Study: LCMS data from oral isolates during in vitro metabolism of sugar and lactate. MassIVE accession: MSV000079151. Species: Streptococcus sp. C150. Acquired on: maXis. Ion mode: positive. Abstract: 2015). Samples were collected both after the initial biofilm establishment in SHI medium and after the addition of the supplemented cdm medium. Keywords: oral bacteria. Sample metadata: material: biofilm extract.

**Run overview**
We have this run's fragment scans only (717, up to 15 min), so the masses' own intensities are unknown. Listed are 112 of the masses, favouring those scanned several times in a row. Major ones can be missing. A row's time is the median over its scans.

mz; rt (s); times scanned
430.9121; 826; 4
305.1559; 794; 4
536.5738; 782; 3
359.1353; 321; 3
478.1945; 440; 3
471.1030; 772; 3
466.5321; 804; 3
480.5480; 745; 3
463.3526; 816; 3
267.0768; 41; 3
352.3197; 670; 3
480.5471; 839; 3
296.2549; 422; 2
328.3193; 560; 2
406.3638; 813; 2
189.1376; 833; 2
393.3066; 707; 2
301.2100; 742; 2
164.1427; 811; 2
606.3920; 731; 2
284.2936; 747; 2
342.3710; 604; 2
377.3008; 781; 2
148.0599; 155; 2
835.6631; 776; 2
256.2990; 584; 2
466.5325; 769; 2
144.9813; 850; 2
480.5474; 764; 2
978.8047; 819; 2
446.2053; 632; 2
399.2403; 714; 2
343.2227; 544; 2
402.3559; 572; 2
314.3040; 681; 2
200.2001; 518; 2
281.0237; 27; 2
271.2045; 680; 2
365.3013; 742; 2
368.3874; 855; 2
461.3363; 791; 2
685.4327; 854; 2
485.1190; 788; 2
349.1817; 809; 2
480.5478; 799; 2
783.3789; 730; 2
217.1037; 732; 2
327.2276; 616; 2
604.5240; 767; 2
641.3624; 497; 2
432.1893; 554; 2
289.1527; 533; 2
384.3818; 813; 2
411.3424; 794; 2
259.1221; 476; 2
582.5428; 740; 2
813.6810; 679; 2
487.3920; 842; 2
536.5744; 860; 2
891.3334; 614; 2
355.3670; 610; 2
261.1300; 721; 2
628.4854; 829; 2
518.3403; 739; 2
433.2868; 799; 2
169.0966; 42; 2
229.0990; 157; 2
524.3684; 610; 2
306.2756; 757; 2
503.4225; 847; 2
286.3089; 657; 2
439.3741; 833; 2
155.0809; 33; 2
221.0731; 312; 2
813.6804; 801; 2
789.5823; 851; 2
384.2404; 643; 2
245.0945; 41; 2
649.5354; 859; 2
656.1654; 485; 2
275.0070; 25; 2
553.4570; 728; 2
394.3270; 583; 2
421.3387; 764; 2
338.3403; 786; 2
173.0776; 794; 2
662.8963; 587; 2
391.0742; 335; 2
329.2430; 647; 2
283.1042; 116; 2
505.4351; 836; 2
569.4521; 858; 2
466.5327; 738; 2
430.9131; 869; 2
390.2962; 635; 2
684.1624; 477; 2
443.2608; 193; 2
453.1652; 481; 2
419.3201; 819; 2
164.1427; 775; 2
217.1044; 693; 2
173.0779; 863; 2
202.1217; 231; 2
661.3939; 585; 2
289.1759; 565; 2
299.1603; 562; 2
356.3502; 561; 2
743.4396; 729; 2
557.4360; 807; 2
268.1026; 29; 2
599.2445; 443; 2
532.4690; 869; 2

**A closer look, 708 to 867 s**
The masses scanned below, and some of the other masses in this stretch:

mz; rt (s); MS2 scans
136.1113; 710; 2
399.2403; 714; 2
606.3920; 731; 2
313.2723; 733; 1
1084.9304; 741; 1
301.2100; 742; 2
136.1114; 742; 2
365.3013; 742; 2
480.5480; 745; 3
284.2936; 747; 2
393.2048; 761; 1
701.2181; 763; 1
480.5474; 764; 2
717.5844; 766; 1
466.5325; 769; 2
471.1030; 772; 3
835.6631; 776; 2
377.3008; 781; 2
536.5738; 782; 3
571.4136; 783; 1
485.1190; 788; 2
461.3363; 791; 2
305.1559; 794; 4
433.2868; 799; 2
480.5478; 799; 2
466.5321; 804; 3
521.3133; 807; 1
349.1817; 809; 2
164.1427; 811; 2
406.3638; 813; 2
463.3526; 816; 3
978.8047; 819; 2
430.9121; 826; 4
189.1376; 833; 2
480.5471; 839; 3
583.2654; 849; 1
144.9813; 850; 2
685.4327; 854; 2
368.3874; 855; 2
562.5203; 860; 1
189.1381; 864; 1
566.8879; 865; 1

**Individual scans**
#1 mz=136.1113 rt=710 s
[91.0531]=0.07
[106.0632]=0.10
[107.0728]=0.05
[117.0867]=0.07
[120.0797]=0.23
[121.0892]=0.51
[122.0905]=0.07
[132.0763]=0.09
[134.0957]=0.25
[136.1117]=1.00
Ion formula C9H14N+; adduct and structure open. Confidence 1.00.
Annotated peaks: 136.1117 precursor; 120.0797 C8H10N+ (loss of CH4); 106.0632 C7H8N+ (loss of C2H6); 91.0531 C7H7+ (loss of C2H7N)

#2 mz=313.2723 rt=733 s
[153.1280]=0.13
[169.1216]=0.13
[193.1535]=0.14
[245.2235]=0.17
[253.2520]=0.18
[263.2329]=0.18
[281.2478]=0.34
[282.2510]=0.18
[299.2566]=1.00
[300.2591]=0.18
Ion C19H37O3+, likely [M+H]+ of C19H36O3; structure open. This scan alone may not settle the call. Confidence 0.79.
Annotated peaks: 299.2566 C18H35O3+ (loss of CH2); 281.2478 C18H33O2+ (loss of CH4O); 253.2520 C17H33O+ (loss of C2H4O2); 245.2235 C18H29+; 169.1216 C10H17O2+ (loss of C9H20O); 153.1280 C10H17O+ (loss of C9H20O2)

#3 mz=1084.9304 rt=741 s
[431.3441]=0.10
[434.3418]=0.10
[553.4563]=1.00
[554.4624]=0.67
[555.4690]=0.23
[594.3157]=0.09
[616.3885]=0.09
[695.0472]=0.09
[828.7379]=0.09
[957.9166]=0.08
Ion formula probably C71H122NO6+. Much of the strong signal is not assigned to this ion.

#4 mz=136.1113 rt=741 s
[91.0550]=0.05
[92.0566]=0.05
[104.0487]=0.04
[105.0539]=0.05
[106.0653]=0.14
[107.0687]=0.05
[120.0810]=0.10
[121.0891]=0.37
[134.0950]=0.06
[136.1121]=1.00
Ion formula C9H14N+; adduct and structure open. Confidence 1.00. Class: Pyridines and derivatives.
Annotated peaks: 136.1121 precursor; 120.0810 C8H10N+ (loss of CH4); 106.0653 C7H8N+ (loss of C2H6); 91.0550 C7H7+ (loss of C2H7N)

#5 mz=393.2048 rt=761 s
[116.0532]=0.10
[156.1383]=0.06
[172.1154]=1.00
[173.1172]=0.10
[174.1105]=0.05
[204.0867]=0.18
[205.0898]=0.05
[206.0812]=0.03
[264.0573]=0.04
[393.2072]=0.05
Ion C18H37N2OS3+, likely [M+H]+ of C18H36N2OS3; structure open. Confidence 0.84.
Ranked candidates for C18H36N2OS3 [M+H]+: 0.19 CCCCN(CCCC)C(=O)SSC(=S)N(CCCC)CCCC (in silico); 0.81 other
Annotated peaks: 393.2072 precursor; 204.0867 C9H18NS2+ (loss of C9H19NOS); 172.1154 C9H18NS+; 156.1383 C9H18NO+; 116.0532 C5H10NS+

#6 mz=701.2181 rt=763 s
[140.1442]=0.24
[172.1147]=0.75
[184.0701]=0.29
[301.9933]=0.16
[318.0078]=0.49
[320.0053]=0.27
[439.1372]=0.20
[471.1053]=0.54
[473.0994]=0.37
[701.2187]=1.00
The ion is best explained as C31H36F3N2O13+.
Annotated peaks: 701.2187 precursor; 172.1147 C9H15FNO+; 140.1442 C9H18N+

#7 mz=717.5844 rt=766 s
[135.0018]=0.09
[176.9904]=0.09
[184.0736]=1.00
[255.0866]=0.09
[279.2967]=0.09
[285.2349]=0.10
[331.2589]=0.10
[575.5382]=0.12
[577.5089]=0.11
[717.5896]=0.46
Tentatively the lipid SM 35:1;O2 (C40H81N2O6P, [M+H]+). This scan alone may not settle the call. Confidence 0.66.

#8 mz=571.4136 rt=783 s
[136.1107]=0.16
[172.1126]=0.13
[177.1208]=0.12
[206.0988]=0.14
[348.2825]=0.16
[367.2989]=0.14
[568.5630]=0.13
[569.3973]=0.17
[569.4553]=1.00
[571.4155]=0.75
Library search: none. No confident formula.

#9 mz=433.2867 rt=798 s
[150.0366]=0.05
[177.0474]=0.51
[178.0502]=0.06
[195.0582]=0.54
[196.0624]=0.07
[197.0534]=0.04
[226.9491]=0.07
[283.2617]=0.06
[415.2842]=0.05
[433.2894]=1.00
Ion C25H41N2O2S+, likely [M+H]+ of C25H40N2O2S; structure open. Confidence 0.97.
Ranked candidates for C25H40N2O2S [M+H]+: 0.12 CCCCCCCCCCCCCCCC(=O)OCCNc1nc2ccccc2s1 (in silico); 0.88 other
Annotated peaks: 433.2894 precursor; 283.2617 C18H35O2+ (loss of C7H6N2S); 195.0582 C9H11N2OS+; 177.0474 C9H9N2S+; 150.0366 C8H8NS+

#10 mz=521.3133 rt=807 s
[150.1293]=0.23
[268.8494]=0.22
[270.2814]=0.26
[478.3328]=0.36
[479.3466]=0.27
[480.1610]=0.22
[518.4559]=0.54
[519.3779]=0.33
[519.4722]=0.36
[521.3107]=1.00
Likely siloxane background ion. This scan alone may not settle the call. Confidence 0.92.

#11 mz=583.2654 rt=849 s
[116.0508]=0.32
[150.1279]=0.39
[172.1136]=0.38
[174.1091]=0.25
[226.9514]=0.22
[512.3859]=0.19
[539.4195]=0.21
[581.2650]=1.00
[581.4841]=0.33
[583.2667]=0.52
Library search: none. No confident formula. Low-mass fragments fit 150.1279 C10H16N+.

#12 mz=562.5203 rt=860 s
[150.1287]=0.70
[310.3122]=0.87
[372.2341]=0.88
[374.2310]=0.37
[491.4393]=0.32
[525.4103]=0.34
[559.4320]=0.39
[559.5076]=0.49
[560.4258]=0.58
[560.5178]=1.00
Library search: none. No confident formula. Low-mass fragments fit 150.1287 C10H16N+.

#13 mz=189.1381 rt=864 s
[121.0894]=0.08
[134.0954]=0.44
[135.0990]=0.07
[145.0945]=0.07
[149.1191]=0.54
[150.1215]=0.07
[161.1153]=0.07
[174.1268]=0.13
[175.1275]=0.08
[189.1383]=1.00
Ion formula C12H17N2+; adduct and structure open. Confidence 0.98.
Annotated peaks: 189.1383 precursor; 134.0954 C9H12N+ (loss of C3H5N)

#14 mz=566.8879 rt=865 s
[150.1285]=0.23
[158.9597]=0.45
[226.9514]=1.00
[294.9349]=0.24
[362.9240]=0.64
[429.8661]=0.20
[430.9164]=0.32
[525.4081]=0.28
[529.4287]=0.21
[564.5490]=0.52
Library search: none. No confident formula. Low-mass fragments fit 150.1285 C10H16N+.

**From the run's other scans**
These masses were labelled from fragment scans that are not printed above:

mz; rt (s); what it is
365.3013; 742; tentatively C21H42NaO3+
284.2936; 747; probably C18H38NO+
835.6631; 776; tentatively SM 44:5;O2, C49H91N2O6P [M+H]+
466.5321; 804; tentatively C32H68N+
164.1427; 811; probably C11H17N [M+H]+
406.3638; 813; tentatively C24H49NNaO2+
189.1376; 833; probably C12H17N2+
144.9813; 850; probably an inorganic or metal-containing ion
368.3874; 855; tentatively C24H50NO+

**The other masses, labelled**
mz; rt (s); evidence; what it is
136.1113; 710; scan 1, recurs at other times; C9H14N+ (perhaps background, or a peak's tail)
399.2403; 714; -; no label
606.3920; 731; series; likely an ethoxylated polymer, in a series with steps of C2H4O
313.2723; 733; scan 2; probably C19H36O3 [M+H]+
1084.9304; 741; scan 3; tentatively C71H122NO6+ (the spectrum may be mixed)
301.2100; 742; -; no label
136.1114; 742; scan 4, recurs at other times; C9H14N+ (perhaps background, or a peak's tail)
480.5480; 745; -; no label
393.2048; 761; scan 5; probably C18H36N2OS3 [M+H]+
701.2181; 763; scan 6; C31H36F3N2O13+
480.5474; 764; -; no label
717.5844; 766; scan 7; tentatively SM 35:1;O2, C40H81N2O6P [M+H]+
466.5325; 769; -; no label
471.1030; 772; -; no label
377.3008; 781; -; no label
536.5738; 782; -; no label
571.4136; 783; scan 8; no label
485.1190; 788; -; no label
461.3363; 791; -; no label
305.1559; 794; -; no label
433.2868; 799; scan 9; probably C25H40N2O2S [M+H]+
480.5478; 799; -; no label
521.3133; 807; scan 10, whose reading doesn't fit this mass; no label
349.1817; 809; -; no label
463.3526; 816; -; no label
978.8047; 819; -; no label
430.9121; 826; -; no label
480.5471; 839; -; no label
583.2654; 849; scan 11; no label
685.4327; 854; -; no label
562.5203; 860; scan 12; no label
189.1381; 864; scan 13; C12H17N2+
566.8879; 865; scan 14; no label